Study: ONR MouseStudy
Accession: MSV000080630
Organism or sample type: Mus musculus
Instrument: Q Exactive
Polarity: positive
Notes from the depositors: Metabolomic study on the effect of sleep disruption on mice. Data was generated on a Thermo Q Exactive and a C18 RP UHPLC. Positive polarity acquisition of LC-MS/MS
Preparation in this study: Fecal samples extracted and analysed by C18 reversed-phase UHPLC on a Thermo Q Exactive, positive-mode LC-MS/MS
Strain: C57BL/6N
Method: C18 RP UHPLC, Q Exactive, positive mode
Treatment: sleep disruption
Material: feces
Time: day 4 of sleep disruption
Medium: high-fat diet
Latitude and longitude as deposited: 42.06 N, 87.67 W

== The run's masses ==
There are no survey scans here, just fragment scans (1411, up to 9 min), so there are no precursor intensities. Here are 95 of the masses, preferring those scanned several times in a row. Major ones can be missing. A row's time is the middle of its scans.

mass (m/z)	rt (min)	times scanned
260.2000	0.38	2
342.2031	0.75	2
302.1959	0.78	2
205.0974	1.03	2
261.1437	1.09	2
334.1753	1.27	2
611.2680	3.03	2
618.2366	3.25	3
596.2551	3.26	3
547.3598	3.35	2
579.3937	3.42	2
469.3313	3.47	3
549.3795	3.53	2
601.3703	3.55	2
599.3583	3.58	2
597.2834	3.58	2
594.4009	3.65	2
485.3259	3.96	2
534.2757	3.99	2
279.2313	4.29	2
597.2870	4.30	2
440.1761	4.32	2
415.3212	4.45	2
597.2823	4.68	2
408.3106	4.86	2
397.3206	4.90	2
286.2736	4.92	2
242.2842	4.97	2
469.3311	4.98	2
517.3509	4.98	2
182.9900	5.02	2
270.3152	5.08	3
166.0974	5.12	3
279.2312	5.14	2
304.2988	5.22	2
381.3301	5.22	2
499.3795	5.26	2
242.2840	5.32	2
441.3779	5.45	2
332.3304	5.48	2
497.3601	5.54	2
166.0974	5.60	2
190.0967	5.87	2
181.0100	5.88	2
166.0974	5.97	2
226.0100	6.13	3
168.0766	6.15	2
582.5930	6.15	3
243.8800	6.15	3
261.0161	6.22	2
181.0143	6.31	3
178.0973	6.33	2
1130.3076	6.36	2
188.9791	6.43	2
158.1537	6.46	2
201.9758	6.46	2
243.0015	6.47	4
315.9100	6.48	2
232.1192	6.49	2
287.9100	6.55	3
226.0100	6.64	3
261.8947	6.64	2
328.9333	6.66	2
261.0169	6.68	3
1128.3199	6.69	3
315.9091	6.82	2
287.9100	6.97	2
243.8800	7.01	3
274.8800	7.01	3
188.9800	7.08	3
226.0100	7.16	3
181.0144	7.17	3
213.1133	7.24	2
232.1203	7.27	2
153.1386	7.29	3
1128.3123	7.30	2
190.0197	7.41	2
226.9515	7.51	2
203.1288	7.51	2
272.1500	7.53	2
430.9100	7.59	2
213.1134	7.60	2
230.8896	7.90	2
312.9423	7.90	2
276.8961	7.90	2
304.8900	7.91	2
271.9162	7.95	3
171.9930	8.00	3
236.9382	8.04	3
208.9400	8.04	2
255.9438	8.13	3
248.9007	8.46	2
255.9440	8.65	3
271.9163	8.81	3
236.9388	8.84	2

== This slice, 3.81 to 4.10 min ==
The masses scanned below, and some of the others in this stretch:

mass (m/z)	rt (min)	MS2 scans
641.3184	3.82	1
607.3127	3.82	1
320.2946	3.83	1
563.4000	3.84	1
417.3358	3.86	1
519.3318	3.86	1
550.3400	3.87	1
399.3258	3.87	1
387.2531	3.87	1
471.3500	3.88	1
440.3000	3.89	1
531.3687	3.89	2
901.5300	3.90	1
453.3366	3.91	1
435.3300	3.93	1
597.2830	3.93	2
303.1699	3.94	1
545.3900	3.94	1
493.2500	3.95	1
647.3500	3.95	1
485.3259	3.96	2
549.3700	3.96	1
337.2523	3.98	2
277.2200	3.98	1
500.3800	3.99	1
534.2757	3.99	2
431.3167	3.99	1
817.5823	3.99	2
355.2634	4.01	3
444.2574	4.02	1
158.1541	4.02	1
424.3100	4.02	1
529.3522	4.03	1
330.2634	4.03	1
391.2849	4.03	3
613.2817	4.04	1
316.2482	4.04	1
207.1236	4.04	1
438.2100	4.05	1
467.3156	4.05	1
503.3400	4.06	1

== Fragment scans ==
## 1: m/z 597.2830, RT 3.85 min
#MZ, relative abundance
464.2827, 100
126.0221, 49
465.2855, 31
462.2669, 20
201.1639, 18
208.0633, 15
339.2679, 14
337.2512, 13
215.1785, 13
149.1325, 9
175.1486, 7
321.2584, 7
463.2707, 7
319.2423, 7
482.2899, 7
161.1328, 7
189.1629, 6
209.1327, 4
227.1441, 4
Tentatively Taurochenodeoxycholic acid 3-sulfate, CC(CCC(=O)NCCS(=O)(=O)O)C1CCC2C3C(O)CC4CC(OS(=O)(=O)O)CCC4(C)C3CCC12C or a related isomer (C26H45NO9S2, [M+NH4]+). A better scan would help confirm this.
Assigned peaks:
464.2827 C22H42NO9+ (C4H7NS2 lost)
462.2669 C22H40NO9+ (C4H9NS2 lost)
339.2679 C24H35O+
227.1441 C16H19O+
215.1785 C16H23+
208.0633 C7H14NO4S+
201.1639 C15H21+
189.1629 C14H21+
175.1486 C13H19+
161.1328 C12H17+
149.1325 C11H17+
126.0221 C2H8NO3S+
Possible structures for C26H45NO9S2 [M+NH4]+ (probability):
Taurochenodeoxycholic acid 3-sulfate, CC(CCC(=O)NCCS(=O)(=O)O)C1CCC2C3C(O)CC4CC(OS(=O)(=O)O)CCC4(C)C3CCC12C 24%
Taurochenodeoxycholic acid 7-sulfate, CC(CCC(=O)NCCS(=O)(=O)O)C1CCC2C3C(OS(=O)(=O)O)CC4CC(O)CCC4(C)C3CCC12C 8%
taurodeoxycholic acid 3-sulfate, CC(CCC(=O)NCCS(=O)(=O)O)C1CCC2C3CCC4CC(OS(=O)(=O)O)CCC4(C)C3CC(O)C12C 6%
other 62%

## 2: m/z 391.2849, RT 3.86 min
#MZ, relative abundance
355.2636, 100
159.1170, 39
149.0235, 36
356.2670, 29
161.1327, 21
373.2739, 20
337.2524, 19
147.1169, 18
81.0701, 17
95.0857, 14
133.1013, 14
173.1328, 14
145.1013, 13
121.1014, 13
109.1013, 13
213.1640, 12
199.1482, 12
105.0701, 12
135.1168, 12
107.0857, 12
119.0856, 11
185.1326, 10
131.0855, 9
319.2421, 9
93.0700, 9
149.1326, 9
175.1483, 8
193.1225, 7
Ion formula C24H39O4+; adduct and structure open.
Assigned peaks:
373.2739 C24H37O3+ (H2O lost)
355.2636 C24H35O2+ (2 H2O lost)
337.2524 C24H33O+ (3 H2O lost)
319.2421 C24H31+
213.1640 C16H21+ (C8H18O4 lost)
199.1482 C15H19+ (C9H20O4 lost)
193.1225 C12H17O2+ (C12H22O2 lost)
185.1326 C14H17+
175.1483 C13H19+
173.1328 C13H17+
161.1327 C12H17+
159.1170 C12H15+
149.1326 C11H17+
149.0235 C8H5O3+
147.1169 C11H15+
145.1013 C11H13+
135.1168 C10H15+
133.1013 C10H13+
131.0855 C10H11+
121.1014 C9H13+
119.0856 C9H11+
109.1013 C8H13+
107.0857 C8H11+
105.0701 C8H9+
95.0857 C7H11+
93.0700 C7H9+
81.0701 C6H9+
Possible structures for C24H38O4 [M+H]+ (probability):
CC(CCC(=O)O)C1CCC2C3CC(=O)C4CC(O)CCC4(C)C3CCC12C 11%
3beta-Hydroxy-11-oxo-5beta-cholan-24-oic Acid, CC(CCC(=O)O)C1CCC2C3CCC4CC(O)CCC4(C)C3C(=O)CC12C 6%
3beta,7beta-Dihydroxychol-5-en-24-oic Acid, CC(CCC(=O)O)C1CCC2C3C(O)C=C4CC(O)CCC4(C)C3CCC12C 6%
3alpha,12beta-Dihydroxy-5beta-chol-9(11)-en-24-oic Acid, CC(CCC(=O)O)C1CCC2C3CCC4CC(O)CCC4(C)C3=CC(O)C12C 5%
CC(CCC(=O)O)C1CCC2C3C4OC4C4CC(O)CCC4(C)C3CCC12C 3%
other 69%

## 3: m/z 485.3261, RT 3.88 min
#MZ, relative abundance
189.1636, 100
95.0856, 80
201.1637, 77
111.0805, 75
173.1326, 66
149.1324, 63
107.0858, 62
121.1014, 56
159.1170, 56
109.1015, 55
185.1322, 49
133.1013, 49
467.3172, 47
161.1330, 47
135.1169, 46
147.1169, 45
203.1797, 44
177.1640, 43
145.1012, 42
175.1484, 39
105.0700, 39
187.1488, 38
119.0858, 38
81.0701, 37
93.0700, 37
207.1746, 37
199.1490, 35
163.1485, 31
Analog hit: Asiatic Acid | CC1CCC2(C(=O)O)CCC3(C)C(=CCC4C5(C)CC(O)C(O)C(C)(CO)C5CCC43C)C2C1C | [M+H-H2O]+ | delta +13.9793 | +O -H2. (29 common, 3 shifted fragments) That gives C30H45O5+. Treat the relationship as a lead only.
Assigned peaks:
467.3172 C30H43O4+ (H2O lost)
203.1797 C15H23+
201.1637 C15H21+
199.1490 C15H19+
189.1636 C14H21+
187.1488 C14H19+
177.1640 C13H21+
175.1484 C13H19+
173.1326 C13H17+
163.1485 C12H19+
161.1330 C12H17+
159.1170 C12H15+
149.1324 C11H17+
147.1169 C11H15+
145.1012 C11H13+
135.1169 C10H15+
133.1013 C10H13+
121.1014 C9H13+
119.0858 C9H11+
109.1015 C8H13+
107.0858 C8H11+
105.0700 C8H9+
95.0856 C7H11+
93.0700 C7H9+
81.0701 C6H9+

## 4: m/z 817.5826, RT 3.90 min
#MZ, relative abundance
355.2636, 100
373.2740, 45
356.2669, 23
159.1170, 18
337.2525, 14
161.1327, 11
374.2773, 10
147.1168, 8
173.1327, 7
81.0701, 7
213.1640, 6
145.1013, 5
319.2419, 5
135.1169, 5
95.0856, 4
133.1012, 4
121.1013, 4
Ion formula C48H81O10+; adduct and structure open. Likely class: Steroids and steroid derivatives.
Assigned peaks:
373.2740 C24H37O3+
355.2636 C24H35O2+
337.2525 C24H33O+
319.2419 C24H31+
213.1640 C16H21+
173.1327 C13H17+
161.1327 C12H17+
159.1170 C12H15+
147.1168 C11H15+
145.1013 C11H13+
135.1169 C10H15+
133.1012 C10H13+
121.1013 C9H13+
95.0856 C7H11+
81.0701 C6H9+

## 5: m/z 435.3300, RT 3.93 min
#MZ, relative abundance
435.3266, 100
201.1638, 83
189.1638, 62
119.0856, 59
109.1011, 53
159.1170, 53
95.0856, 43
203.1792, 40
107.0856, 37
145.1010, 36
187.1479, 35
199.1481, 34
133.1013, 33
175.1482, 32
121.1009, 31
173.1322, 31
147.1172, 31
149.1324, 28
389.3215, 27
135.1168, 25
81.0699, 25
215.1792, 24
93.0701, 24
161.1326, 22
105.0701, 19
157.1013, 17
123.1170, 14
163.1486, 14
Tentative formulas, best first: C23H47O7+, score 0.58; C27H47O2S+, score 0.09. If right, neutral C23H46O7, [M+H]+. Under C23H47O7+: assigned ions: 215.1792 C16H23+, 203.1792 C15H23+, 201.1638 C15H21+, 199.1481 C15H19+, 189.1638 C14H21+, 187.1479 C14H19+, 175.1482 C13H19+, 173.1322 C13H17+, 163.1486 C12H19+, 161.1326 C12H17+, 159.1170 C12H15+, 157.1013 C12H13+, 149.1324 C11H17+, 147.1172 C11H15+, 145.1010 C11H13+, 135.1168 C10H15+, 133.1013 C10H13+, 123.1170 C9H15+, 121.1009 C9H13+, 119.0856 C9H11+, 109.1011 C8H13+, 107.0856 C8H11+, 105.0701 C8H9+, 95.0856 C7H11+, 93.0701 C7H9+, 81.0699 C6H9+. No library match.

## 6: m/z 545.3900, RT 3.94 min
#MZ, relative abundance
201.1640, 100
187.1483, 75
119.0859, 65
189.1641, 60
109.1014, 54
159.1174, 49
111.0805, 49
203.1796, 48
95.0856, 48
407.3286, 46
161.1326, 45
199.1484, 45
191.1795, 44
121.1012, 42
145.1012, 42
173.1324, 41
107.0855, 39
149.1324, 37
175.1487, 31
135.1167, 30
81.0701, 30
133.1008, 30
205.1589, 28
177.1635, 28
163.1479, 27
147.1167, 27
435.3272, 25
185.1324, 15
By mass alone: 173.1324 C13H17+, 163.1479 C12H19+, 161.1326 C12H17+, 159.1174 C12H15+, 149.1324 C11H17+, 147.1167 C11H15+, 145.1012 C11H13+, 135.1167 C10H15+, 133.1008 C10H13+, 121.1012 C9H13+, 119.0859 C9H11+, 109.1014 C8H13+, 107.0855 C8H11+, 95.0856 C7H11+, 81.0701 C6H9+. Tentative formulas, best first: C27H53N4O7+, score 0.09. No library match.

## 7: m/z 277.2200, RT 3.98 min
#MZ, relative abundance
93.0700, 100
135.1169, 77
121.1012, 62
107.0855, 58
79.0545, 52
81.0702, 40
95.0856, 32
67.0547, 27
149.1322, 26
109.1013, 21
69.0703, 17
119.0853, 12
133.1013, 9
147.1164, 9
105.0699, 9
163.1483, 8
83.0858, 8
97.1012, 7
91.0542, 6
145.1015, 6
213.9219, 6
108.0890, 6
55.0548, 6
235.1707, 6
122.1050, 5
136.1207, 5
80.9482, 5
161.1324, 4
By mass alone: 69.0703 C5H9+, 67.0547 C5H7+, 55.0548 C4H7+. Tentative formulas, best first: C15H33O2S+, score 0.15. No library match.

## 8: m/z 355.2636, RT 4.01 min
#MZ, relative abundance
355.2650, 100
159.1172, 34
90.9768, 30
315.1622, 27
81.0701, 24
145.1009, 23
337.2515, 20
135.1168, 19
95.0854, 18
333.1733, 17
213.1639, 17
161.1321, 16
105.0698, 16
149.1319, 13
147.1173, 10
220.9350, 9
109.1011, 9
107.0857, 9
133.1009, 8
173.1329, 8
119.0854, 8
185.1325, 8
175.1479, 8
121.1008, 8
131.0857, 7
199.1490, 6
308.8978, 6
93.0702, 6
Ion formula C24H35O2+; adduct and structure open. Likely class: Steroids and steroid derivatives. Possibly formed in the source.
Assigned peaks:
355.2650 C24H35O2+ (precursor)
337.2515 C24H33O+ (H2O lost)
213.1639 C16H21+ (C8H14O2 lost)
199.1490 C15H19+ (C9H16O2 lost)
185.1325 C14H17+ (C10H18O2 lost)
175.1479 C13H19+ (C11H16O2 lost)
173.1329 C13H17+ (C11H18O2 lost)
161.1321 C12H17+ (C12H18O2 lost)
159.1172 C12H15+ (C12H20O2 lost)
149.1319 C11H17+
147.1173 C11H15+
145.1009 C11H13+
135.1168 C10H15+
133.1009 C10H13+
131.0857 C10H11+
121.1008 C9H13+
119.0854 C9H11+
109.1011 C8H13+
107.0857 C8H11+
105.0698 C8H9+
95.0854 C7H11+
93.0702 C7H9+
81.0701 C6H9+

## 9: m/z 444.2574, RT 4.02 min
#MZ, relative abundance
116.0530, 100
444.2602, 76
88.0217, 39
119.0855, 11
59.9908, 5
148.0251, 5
By mass alone: 119.0855 C9H11+. Tentative formulas, best first: C26H38NO3S+, score 0.20. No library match.

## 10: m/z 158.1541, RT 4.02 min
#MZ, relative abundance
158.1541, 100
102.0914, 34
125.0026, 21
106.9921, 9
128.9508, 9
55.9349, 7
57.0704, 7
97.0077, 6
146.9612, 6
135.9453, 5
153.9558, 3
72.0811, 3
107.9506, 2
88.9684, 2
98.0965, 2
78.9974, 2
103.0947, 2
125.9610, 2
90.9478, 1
Likely formula C9H19NO ([M+H]+, ion C9H20NO+).

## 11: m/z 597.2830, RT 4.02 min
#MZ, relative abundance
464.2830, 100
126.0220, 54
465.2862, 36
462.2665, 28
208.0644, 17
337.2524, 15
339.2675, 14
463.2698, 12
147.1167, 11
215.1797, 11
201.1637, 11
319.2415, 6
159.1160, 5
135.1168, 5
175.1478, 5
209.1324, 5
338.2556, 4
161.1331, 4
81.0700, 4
By mass alone: 147.1167 C11H15+, 135.1168 C10H15+. No confident formula. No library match.

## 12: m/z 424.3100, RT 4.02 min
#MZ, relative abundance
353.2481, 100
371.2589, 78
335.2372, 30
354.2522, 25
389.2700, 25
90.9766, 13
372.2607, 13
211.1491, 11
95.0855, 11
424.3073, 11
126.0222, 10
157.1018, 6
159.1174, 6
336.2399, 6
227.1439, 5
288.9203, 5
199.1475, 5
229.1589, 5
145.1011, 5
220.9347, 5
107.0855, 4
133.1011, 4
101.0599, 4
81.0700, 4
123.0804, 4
By mass alone: 159.1174 C12H15+, 157.1018 C12H13+, 95.0855 C7H11+. No confident formula. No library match.

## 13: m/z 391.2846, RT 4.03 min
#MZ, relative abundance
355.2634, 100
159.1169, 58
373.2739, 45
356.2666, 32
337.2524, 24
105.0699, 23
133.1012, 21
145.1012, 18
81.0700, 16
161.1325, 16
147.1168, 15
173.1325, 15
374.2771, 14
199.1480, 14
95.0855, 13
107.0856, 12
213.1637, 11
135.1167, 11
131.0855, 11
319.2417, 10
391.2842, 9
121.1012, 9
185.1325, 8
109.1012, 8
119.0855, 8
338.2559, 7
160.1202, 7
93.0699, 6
[M+H-H2O]+ of C24H40O5; probably cholic acid, CC(CCC(=O)O)C1CCC2C3C(O)CC4CC(O)CCC4(C)C3CC(O)C12C or a near isomer.
Assigned peaks:
391.2842 C24H39O4+ (precursor)
373.2739 C24H37O3+ (H2O lost)
355.2634 C24H35O2+ (2 H2O lost)
337.2524 C24H33O+ (3 H2O lost)
319.2417 C24H31+
213.1637 C16H21+ (C8H18O4 lost)
199.1480 C15H19+ (C9H20O4 lost)
185.1325 C14H17+
173.1325 C13H17+
161.1325 C12H17+
159.1169 C12H15+
147.1168 C11H15+
145.1012 C11H13+
135.1167 C10H15+
133.1012 C10H13+
131.0855 C10H11+
121.1012 C9H13+
119.0855 C9H11+
109.1012 C8H13+
107.0856 C8H11+
105.0699 C8H9+
95.0855 C7H11+
93.0699 C7H9+
81.0700 C6H9+
Possible structures (probability):
cholic acid, CC(CCC(=O)O)C1CCC2C3C(O)CC4CC(O)CCC4(C)C3CC(O)C12C as [M+H-H2O]+ 35%
CC(CCC(=O)O)C1CCC2C3CCC4CC(O)CCC4(C)C34OC4CC12C as [M+H]+ 4%
3beta-Hydroxy-11-oxo-5beta-cholan-24-oic Acid, CC(CCC(=O)O)C1CCC2C3CCC4CC(O)CCC4(C)C3C(=O)CC12C as [M+H]+ 4%
CC(CCC(=O)O)C1CCC2C3C(O)CC4CC(O)CCC4(C)C3C(O)CC12C as [M+H-H2O]+ 4%
3alpha,12alpha,15alpha-Trihydroxy-5beta-cholan-24-oic Acid, CC(CCC(=O)O)C1CC(O)C2C3CCC4CC(O)CCC4(C)C3CC(O)C12C as [M+H-H2O]+ 4%
other 49%

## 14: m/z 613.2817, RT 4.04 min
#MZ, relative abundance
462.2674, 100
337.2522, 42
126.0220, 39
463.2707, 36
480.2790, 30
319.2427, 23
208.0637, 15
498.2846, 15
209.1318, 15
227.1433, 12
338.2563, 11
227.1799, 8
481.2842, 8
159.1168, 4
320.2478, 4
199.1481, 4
Tentatively 3-Sulfocholyltaurine, CC(CCC(=O)NCCS(=O)(=O)O)C1CCC2C3C(O)CC4CC(OS(=O)(=O)O)CCC4(C)C3CC(O)C12C or a related isomer (C26H45NO10S2, [M+NH4]+).
Assigned peaks:
462.2674 C22H40NO9+ (C4H9NOS2 lost)
227.1799 C17H23+
227.1433 C16H19O+
208.0637 C7H14NO4S+
199.1481 C15H19+
159.1168 C12H15+
126.0220 C2H8NO3S+
Possible structures for C26H45NO10S2 [M+NH4]+ (probability):
3-Sulfocholyltaurine, CC(CCC(=O)NCCS(=O)(=O)O)C1CCC2C3C(O)CC4CC(OS(=O)(=O)O)CCC4(C)C3CC(O)C12C 28%
CC(CCC(=O)NCCS(=O)(=O)O)C1CCC2C3C(OS(=O)(=O)O)CC4CC(O)CCC4(C)C3CC(O)C12C 14%
CC(CCC(=O)NCCS(=O)(=O)O)C1CCC2C3C(O)CC4CC(O)CCC4(C)C3CC(OS(=O)(=O)O)C12C (in silico) 3%
other 55%

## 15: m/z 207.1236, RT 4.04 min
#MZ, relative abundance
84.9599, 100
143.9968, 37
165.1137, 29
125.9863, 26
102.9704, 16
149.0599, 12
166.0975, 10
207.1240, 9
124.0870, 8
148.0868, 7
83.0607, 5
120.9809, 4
Best ion formula, uncertain: C10H15N4O+. The call may need more than this one scan. Much of the strong signal is not assigned to this ion.

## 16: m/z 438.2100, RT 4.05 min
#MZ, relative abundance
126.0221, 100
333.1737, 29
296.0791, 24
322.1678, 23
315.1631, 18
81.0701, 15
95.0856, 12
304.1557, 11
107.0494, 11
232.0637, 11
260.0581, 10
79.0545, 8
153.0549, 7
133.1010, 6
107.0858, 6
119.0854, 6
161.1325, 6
By mass alone: 161.1325 C12H17+, 133.1010 C10H13+, 119.0854 C9H11+, 107.0858 C8H11+, 95.0856 C7H11+, 81.0701 C6H9+, 79.0545 C6H7+. No confident formula. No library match.

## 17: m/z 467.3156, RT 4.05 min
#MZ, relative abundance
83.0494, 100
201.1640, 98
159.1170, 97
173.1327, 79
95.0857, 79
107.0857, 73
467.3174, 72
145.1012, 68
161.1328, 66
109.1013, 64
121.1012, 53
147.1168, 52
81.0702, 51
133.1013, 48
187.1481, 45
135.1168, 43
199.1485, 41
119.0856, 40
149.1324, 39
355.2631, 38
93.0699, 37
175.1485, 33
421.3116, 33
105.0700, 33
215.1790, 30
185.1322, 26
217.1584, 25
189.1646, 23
Ion formula C30H43O4+; adduct and structure open. A better scan would help confirm this.
Assigned peaks:
467.3174 C30H43O4+ (precursor)
421.3116 C29H41O2+ (CH2O2 lost)
355.2631 C24H35O2+ (C6H8O2 lost)
217.1584 C15H21O+
215.1790 C16H23+
201.1640 C15H21+
199.1485 C15H19+
189.1646 C14H21+
187.1481 C14H19+
185.1322 C14H17+
175.1485 C13H19+
173.1327 C13H17+
161.1328 C12H17+
159.1170 C12H15+
149.1324 C11H17+
147.1168 C11H15+
145.1012 C11H13+
135.1168 C10H15+
133.1013 C10H13+
121.1012 C9H13+
119.0856 C9H11+
109.1013 C8H13+
107.0857 C8H11+
105.0700 C8H9+
95.0857 C7H11+
93.0699 C7H9+
83.0494 C5H7O+
81.0702 C6H9+

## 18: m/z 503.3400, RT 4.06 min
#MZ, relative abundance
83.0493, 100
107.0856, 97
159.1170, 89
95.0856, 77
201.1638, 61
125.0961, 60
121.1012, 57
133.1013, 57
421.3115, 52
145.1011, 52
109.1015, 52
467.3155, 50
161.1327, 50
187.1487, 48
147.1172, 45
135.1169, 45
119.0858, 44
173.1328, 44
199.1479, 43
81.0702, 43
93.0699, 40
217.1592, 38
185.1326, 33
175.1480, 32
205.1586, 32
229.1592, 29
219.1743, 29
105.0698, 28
Best ion formula, uncertain: C30H47O6+. A better scan would help confirm this.
Assigned peaks:
467.3155 C30H43O4+ (2 H2O lost)
421.3115 C29H41O2+
229.1592 C16H21O+
219.1743 C15H23O+
217.1592 C15H21O+
205.1586 C14H21O+
201.1638 C15H21+
199.1479 C15H19+
187.1487 C14H19+
185.1326 C14H17+
175.1480 C13H19+
173.1328 C13H17+
161.1327 C12H17+
159.1170 C12H15+
147.1172 C11H15+
145.1011 C11H13+
135.1169 C10H15+
133.1013 C10H13+
125.0961 C8H13O+
121.1012 C9H13+
119.0858 C9H11+
109.1015 C8H13+
107.0856 C8H11+
105.0698 C8H9+
95.0856 C7H11+
93.0699 C7H9+
83.0493 C5H7O+
81.0702 C6H9+

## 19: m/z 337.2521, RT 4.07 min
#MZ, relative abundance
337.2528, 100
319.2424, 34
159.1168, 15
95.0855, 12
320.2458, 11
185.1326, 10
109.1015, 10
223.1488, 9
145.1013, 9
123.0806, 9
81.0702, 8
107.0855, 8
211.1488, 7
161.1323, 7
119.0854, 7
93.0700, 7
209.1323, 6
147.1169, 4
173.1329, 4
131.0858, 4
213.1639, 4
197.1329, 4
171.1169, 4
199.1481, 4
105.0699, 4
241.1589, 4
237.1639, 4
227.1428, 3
Best ion formula, uncertain: C24H33O+.
Assigned peaks:
337.2528 C24H33O+ (precursor)
319.2424 C24H31+ (H2O lost)
241.1589 C17H21O+ (C7H12 lost)
237.1639 C18H21+ (C6H12O lost)
227.1428 C16H19O+ (C8H14 lost)
223.1488 C17H19+ (C7H14O lost)
213.1639 C16H21+ (C8H12O lost)
211.1488 C16H19+ (C8H14O lost)
209.1323 C16H17+ (C8H16O lost)
199.1481 C15H19+ (C9H14O lost)
197.1329 C15H17+ (C9H16O lost)
185.1326 C14H17+ (C10H16O lost)
173.1329 C13H17+ (C11H16O lost)
171.1169 C13H15+ (C11H18O lost)
161.1323 C12H17+ (C12H16O lost)
159.1168 C12H15+ (C12H18O lost)
147.1169 C11H15+ (C13H18O lost)
145.1013 C11H13+ (C13H20O lost)
131.0858 C10H11+
123.0806 C8H11O+
119.0854 C9H11+
109.1015 C8H13+
107.0855 C8H11+
105.0699 C8H9+
95.0855 C7H11+
93.0700 C7H9+
81.0702 C6H9+

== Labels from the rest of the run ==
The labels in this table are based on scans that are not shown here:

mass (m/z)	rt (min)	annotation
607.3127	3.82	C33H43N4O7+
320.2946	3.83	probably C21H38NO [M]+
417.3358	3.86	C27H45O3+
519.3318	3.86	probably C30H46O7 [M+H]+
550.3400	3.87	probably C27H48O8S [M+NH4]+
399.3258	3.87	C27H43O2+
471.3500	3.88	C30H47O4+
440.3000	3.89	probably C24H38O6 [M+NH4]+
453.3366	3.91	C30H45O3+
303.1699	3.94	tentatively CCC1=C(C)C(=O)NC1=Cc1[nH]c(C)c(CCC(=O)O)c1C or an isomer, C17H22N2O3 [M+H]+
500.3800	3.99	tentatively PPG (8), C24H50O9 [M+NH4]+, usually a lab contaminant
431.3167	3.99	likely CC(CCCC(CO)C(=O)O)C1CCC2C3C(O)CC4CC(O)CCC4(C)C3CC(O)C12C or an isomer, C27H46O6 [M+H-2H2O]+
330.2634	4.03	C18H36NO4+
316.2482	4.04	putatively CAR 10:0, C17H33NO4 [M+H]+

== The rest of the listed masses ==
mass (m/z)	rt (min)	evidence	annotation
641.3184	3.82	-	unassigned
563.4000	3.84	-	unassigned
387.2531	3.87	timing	probably [M+H-2H2O]+ of the molecule that gives 440.3000 (C24H38O6)
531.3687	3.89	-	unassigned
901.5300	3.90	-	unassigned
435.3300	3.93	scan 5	unassigned
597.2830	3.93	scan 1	tentatively Taurochenodeoxycholic acid 3-sulfate or an isomer, C26H45NO9S2 [M+NH4]+
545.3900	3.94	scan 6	unassigned
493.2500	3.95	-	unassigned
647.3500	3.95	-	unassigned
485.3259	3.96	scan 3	C30H45O5+
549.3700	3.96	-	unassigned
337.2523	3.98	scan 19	tentatively C24H33O+
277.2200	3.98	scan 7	unassigned
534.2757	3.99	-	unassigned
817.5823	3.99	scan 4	C48H81O10+
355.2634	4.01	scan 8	C24H35O2+
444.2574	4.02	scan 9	unassigned
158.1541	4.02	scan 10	probably C9H19NO [M+H]+
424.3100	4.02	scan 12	unassigned
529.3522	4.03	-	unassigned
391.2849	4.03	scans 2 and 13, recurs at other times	likely cholic acid or an isomer, C24H40O5 [M+H-H2O]+ (perhaps background, or a peak's tail)
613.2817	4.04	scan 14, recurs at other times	tentatively 3-Sulfocholyltaurine or an isomer, C26H45NO10S2 [M+NH4]+ (perhaps background, or a peak's tail)
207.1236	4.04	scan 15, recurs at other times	tentatively C10H15N4O+ (the spectrum may be mixed) (perhaps background, or a peak's tail)
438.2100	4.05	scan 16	unassigned
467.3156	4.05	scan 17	probably C30H43O4+
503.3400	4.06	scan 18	tentatively C30H47O6+

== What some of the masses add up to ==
- At 3.89 min, 2 masses probably come from one molecule, C24H38O6: 440.3000 [M+NH4]+ and 387.2531 [M+H-2H2O]+.